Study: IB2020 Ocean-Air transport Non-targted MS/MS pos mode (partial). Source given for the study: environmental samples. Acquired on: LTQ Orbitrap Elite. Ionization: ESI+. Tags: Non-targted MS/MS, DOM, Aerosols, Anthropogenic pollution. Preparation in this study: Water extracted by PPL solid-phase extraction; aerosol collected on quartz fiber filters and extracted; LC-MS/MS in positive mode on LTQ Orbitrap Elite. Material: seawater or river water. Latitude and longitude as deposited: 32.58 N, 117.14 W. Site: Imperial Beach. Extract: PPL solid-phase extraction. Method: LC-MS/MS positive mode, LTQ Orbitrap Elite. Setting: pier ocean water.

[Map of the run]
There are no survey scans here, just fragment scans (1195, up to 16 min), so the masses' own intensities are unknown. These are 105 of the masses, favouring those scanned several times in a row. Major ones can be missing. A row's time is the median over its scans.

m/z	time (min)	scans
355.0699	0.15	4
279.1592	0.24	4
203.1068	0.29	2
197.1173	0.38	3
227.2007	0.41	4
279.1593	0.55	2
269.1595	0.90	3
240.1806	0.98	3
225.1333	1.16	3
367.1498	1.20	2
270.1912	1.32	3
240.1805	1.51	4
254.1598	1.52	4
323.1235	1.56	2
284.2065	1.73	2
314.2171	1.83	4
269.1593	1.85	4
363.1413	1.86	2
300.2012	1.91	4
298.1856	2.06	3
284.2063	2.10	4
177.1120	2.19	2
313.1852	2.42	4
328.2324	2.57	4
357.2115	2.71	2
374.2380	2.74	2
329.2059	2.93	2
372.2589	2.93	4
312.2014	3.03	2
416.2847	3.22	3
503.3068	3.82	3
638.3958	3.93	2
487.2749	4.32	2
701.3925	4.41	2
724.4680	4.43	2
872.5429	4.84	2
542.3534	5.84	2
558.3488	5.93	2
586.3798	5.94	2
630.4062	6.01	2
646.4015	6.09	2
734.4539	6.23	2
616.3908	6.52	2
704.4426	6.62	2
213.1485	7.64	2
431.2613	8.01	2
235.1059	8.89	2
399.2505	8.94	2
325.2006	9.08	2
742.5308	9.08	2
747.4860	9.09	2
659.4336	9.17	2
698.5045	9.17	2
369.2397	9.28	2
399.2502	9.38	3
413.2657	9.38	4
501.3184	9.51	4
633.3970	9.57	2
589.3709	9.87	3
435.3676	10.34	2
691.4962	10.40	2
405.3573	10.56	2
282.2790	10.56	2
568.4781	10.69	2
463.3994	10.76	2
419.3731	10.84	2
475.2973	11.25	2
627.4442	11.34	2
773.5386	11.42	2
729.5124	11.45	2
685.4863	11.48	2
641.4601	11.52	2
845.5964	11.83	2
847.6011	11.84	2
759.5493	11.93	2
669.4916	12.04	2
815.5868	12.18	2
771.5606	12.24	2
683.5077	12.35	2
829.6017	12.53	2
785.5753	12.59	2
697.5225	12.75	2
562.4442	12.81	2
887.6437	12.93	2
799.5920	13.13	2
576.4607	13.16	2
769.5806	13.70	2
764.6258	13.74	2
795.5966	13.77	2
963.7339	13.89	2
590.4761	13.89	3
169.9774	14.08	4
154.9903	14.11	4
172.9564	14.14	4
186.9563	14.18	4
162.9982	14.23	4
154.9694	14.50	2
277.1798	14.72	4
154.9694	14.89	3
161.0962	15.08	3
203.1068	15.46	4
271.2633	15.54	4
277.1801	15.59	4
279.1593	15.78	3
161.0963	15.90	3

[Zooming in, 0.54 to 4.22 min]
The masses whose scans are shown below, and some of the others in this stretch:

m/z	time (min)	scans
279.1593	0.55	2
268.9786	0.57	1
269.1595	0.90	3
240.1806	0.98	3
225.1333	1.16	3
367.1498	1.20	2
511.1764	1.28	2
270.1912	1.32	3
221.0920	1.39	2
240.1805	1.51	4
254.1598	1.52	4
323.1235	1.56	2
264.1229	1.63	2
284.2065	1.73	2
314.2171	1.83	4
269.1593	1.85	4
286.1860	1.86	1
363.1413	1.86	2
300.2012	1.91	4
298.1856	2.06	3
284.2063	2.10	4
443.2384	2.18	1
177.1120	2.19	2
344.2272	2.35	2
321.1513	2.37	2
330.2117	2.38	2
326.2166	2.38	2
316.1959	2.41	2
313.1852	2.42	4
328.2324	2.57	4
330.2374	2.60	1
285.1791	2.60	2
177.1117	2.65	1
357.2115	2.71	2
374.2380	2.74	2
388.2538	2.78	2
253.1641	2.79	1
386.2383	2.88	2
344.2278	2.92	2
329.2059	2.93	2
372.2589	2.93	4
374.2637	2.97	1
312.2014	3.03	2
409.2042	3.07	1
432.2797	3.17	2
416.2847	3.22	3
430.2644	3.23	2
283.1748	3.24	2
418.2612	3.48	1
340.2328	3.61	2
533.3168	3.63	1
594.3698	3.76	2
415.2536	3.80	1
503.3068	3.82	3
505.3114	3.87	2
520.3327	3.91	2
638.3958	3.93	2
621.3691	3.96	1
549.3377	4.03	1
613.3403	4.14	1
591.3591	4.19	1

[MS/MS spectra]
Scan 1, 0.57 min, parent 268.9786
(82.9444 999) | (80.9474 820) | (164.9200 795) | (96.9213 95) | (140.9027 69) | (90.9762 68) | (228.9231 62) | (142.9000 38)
Likely inorganic or metal-containing ion. Estimated probability 0.65.

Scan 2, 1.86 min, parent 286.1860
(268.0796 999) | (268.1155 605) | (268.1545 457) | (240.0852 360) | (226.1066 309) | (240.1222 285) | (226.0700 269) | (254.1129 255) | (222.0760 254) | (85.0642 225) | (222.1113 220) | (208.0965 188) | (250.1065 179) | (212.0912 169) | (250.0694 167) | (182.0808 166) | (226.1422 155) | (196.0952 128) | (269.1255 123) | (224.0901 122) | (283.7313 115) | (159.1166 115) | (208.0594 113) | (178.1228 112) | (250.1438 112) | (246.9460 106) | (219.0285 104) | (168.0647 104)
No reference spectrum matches. No formula scored well. By mass alone: 85.0642 C5H9O+.

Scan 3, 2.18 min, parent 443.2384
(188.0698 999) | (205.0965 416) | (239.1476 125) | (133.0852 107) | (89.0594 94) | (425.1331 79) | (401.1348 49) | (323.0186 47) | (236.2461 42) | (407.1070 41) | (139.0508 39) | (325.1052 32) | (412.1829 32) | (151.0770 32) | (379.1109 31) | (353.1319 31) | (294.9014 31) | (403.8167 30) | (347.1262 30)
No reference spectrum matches. Candidate ion formulas, none certain: C21H35N2O8+, score 0.19. By mass alone: 89.0594 C4H9O2+.

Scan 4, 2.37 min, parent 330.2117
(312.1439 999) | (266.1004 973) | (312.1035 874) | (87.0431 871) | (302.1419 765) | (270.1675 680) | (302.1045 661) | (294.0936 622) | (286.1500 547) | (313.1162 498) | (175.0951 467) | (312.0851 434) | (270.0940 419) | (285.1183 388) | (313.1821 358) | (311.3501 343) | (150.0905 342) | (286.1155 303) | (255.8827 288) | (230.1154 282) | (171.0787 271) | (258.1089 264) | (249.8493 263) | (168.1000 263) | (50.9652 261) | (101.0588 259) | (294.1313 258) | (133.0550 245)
Ion formula probably C13H32NO8+. Another ion of the same compound would help confirm this.

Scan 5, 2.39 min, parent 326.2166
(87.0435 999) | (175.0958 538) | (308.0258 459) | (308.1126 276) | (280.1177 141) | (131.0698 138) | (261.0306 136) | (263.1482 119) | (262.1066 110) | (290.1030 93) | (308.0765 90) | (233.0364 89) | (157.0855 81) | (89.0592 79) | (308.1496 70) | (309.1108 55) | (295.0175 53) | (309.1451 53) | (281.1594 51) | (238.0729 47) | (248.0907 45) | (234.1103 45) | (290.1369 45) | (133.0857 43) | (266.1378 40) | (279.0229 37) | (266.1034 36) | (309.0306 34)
Likely formula C14H28O7 ([M+NH4]+, ion C14H32NO7+). Estimated probability 0.75.
Assigned peaks:
m/z 87.0435 C4H7O2+
m/z 89.0592 C4H9O2+
m/z 131.0698 C6H11O3+
m/z 157.0855 C8H13O3+
m/z 175.0958 C8H15O4+
m/z 263.1482 C12H23O6+
Candidates for C14H28O7 [M+NH4]+, with the chance of each:
CCOCCOCCOCCOCCOCCOC(C)=O: 11%
C=COCCOCCOCCOCCOCCOCCO: 5%
something else: 84%

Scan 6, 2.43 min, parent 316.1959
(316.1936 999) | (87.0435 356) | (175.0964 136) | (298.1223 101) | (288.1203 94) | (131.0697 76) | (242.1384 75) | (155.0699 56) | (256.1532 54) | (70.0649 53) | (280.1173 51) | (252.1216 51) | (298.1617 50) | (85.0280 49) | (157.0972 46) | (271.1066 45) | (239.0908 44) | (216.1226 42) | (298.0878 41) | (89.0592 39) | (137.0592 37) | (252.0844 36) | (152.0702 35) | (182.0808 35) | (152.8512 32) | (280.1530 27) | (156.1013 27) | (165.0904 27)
Ion formula probably C12H30NO8+. Another ion of the same compound would help confirm this.

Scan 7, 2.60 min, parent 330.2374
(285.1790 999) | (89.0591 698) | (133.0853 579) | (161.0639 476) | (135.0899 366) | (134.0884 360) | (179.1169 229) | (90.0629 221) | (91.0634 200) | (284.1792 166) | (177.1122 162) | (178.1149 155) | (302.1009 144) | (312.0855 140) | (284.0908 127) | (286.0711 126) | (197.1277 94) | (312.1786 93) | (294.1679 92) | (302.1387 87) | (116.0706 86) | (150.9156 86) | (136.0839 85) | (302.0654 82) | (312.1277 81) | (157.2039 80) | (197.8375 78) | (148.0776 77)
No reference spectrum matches. No formula scored well. Mass differences fit C2H7N to 285.1790. By mass alone: 116.0706 C5H10NO2+, 89.0591 C4H9O2+.

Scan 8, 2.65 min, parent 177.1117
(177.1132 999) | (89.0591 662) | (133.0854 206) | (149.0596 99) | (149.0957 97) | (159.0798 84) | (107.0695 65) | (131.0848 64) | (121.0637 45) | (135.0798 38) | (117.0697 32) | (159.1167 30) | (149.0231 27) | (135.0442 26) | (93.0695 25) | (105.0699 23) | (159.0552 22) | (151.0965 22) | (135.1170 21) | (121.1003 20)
Possibly a dimer of the ion at 89.0591. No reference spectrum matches. Candidate ion formulas, none certain: C8H17O4+, score 0.58. The first would be C8H16O4 as [M+H]+. Assuming C8H17O4+: fragments: 107.0695 C4H11O3+, 89.0591 C4H9O2+.

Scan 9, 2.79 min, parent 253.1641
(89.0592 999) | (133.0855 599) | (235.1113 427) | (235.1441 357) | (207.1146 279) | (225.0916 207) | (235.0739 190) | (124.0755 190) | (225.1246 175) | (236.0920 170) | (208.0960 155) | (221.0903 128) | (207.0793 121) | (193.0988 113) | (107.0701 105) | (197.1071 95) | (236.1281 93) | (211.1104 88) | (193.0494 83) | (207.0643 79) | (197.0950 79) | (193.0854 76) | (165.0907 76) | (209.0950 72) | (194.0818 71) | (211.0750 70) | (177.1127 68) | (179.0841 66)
Likely formula C11H24O6 ([M+H]+, ion C11H25O6+).

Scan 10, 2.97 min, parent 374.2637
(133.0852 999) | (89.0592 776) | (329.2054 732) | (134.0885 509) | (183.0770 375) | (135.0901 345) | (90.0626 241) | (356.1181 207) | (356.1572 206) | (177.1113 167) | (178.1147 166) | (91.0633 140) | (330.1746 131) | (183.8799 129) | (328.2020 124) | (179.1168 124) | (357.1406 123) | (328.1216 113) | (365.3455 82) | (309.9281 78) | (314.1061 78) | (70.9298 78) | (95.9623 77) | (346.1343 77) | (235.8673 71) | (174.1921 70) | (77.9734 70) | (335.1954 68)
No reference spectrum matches. No formula scored well. Mass differences fit C2H7N to 329.2054. By mass alone: 89.0592 C4H9O2+.

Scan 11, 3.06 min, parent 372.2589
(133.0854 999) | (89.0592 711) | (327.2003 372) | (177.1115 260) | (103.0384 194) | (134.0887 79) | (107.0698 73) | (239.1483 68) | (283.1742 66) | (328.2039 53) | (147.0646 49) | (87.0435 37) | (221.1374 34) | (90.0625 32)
Likely formula C16H34O8 ([M+NH4]+, ion C16H38NO8+). Estimated probability 0.86.
Assigned peaks:
m/z 89.0592 C4H9O2+
m/z 103.0384 C4H7O3+
m/z 107.0698 C4H11O3+
m/z 147.0646 C6H11O4+
m/z 177.1115 C8H17O4+
m/z 239.1483 C10H23O6+
m/z 283.1742 C12H27O7+ (loss of C4H11NO)
m/z 327.2003 C14H31O8+ (loss of C2H7N)

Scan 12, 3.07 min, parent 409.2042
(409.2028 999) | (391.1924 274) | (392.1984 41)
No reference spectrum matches. Candidate ion formulas, none certain: C25H30ClN2O+, score 0.39. Mass differences fit H2O to 391.1924.

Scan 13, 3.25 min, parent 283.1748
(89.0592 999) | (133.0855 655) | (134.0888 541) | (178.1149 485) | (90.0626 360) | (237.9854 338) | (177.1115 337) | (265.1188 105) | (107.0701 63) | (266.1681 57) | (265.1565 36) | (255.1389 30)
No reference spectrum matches. No formula scored well. By mass alone: 107.0701 C4H11O3+, 89.0592 C4H9O2+.

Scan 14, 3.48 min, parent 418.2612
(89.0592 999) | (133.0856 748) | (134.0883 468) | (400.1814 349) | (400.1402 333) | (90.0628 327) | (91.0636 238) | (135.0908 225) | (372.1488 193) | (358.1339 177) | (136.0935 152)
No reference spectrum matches. No formula scored well. By mass alone: 89.0592 C4H9O2+.

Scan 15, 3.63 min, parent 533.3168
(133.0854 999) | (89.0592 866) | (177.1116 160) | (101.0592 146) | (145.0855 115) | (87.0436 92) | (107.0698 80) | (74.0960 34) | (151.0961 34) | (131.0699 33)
[M+H]+ of C23H48O13; a weak lead is OCCOCCOCCOCC(COCCOCCO)(COCCOCCO)COCCOCCO or something close to it. Estimated probability 0.50.
Assigned peaks:
m/z 87.0436 C4H7O2+
m/z 89.0592 C4H9O2+
m/z 101.0592 C5H9O2+
m/z 107.0698 C4H11O3+
m/z 145.0855 C7H13O3+
m/z 177.1116 C8H17O4+

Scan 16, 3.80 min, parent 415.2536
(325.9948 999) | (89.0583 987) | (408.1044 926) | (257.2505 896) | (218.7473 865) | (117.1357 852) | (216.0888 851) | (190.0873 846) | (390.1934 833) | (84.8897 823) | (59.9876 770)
The ion is C18H39O10+. A better scan would help confirm this.

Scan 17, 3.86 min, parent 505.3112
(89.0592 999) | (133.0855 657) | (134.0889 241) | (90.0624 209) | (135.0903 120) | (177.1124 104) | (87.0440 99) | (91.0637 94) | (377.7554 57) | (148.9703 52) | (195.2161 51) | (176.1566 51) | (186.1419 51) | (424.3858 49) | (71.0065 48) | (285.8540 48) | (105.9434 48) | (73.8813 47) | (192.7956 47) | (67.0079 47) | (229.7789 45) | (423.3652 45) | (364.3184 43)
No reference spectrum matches. Candidate ion formulas, none certain: C24H45N2O9+, score 0.08. By mass alone: 89.0592 C4H9O2+, 87.0440 C4H7O2+.

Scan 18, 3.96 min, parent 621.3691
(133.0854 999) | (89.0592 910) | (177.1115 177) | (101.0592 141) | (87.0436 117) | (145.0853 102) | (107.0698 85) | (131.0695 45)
Ion formula probably C27H57O15+. Estimated probability 0.89.
Assigned peaks:
m/z 87.0436 C4H7O2+
m/z 89.0592 C4H9O2+
m/z 101.0592 C5H9O2+
m/z 107.0698 C4H11O3+
m/z 131.0695 C6H11O3+
m/z 145.0853 C7H13O3+
m/z 177.1115 C8H17O4+

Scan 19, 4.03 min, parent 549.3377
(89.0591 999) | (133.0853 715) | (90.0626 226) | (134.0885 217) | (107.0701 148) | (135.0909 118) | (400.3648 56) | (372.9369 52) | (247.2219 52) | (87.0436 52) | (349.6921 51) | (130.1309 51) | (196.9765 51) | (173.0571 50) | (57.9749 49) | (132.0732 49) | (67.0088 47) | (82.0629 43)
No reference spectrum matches. No formula scored well. By mass alone: 135.0909 C8H11N2+, 107.0701 C4H11O3+, 89.0591 C4H9O2+, 87.0436 C4H7O2+.

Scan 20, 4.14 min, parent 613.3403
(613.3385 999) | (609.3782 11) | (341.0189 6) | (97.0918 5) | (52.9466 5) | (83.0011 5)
The ion is C26H54NaO14+. Another ion of the same compound would help confirm this.

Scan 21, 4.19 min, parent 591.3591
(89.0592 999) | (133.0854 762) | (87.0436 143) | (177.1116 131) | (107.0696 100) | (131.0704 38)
[M+H]+ of C26H54O14. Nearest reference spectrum HO-PEG13-OH, C(COCCOCCOCCOCCOCCOCCOCCOCCOCCOCCOCCO)OCCO; the fit is partial, so an isomer is as likely.
Assigned peaks:
m/z 87.0436 C4H7O2+
m/z 89.0592 C4H9O2+
m/z 131.0704 C6H11O3+
m/z 177.1116 C8H17O4+

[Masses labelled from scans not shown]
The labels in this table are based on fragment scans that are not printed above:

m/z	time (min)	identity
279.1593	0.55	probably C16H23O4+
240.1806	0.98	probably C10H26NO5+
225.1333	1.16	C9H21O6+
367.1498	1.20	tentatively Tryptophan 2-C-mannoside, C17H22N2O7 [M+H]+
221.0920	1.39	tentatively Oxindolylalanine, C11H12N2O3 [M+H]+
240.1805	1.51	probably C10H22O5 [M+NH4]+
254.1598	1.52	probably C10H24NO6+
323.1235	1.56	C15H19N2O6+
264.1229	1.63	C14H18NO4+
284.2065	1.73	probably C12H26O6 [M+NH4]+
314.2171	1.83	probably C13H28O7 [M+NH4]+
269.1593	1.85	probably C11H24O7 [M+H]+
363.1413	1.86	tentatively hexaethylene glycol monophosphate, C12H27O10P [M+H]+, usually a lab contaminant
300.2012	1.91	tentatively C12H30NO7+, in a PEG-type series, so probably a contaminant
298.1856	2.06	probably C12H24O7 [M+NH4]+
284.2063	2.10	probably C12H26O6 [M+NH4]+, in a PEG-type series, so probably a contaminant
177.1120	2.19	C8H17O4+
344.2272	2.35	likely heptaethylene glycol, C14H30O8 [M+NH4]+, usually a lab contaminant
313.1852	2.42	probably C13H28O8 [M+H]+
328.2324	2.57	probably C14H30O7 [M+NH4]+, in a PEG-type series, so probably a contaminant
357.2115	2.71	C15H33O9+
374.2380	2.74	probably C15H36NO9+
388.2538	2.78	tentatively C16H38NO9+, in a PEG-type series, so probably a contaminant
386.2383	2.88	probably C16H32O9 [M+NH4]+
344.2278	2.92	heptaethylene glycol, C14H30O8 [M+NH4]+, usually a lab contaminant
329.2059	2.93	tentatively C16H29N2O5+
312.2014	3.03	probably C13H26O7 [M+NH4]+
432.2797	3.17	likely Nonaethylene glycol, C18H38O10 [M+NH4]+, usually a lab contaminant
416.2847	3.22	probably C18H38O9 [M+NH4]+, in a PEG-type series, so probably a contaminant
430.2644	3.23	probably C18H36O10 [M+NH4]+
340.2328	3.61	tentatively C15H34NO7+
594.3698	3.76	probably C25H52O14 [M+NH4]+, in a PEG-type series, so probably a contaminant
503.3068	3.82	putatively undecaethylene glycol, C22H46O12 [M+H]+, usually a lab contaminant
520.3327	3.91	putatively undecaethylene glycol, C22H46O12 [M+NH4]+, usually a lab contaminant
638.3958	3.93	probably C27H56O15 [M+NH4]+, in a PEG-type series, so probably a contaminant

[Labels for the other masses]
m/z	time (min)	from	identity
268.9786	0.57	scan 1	probably an inorganic or metal-containing ion
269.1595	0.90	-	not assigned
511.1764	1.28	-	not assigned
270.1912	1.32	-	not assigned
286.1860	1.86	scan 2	not assigned
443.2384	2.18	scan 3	not assigned
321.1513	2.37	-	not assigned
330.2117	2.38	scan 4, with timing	probably [M+NH4]+ of the molecule that gives 313.1852 (C13H28O8)
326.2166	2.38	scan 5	probably C14H28O7 [M+NH4]+
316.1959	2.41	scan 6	tentatively C12H30NO8+
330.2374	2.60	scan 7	not assigned
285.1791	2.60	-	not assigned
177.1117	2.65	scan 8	not assigned
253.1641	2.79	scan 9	probably C11H24O6 [M+H]+
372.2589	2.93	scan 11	probably C16H34O8 [M+NH4]+, in a PEG-type series, so probably a contaminant
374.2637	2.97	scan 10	not assigned
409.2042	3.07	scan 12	not assigned
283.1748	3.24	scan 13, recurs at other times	not assigned (perhaps background, or a peak's tail)
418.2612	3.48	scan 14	not assigned
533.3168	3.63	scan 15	tentatively OCCOCCOCCOCC(COCCOCCO)(COCCOCCO)COCCOCCO or an isomer, C23H48O13 [M+H]+, usually a lab contaminant
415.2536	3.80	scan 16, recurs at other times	probably C18H39O10+ (perhaps background, or a peak's tail)
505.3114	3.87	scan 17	not assigned
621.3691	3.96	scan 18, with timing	probably [M+H]+ of the molecule that gives 638.3958 (C27H56O15), in a PEG-type series, so probably a contaminant
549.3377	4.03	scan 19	not assigned
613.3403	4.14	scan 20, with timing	probably [M+Na]+ of the molecule that gives 591.3591 (tentatively HO-PEG13-OH or an isomer), usually a lab contaminant
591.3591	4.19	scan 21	tentatively HO-PEG13-OH or an isomer, C26H54O14 [M+H]+, usually a lab contaminant

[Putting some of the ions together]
- At 2.42 min, 2 masses probably come from one molecule, C13H28O8: 313.1852 [M+H]+ and 330.2117 [M+NH4]+.
- At 3.93 min, 2 masses probably come from one molecule, C27H56O15, in a PEG-type series, so probably a contaminant: 638.3958 [M+NH4]+ and 621.3691 [M+H]+.
- At 4.19 min, 2 masses probably come from one molecule, tentatively HO-PEG13-OH or an isomer (C26H54O14), usually a lab contaminant: 591.3591 [M+H]+ and 613.3403 [M+Na]+.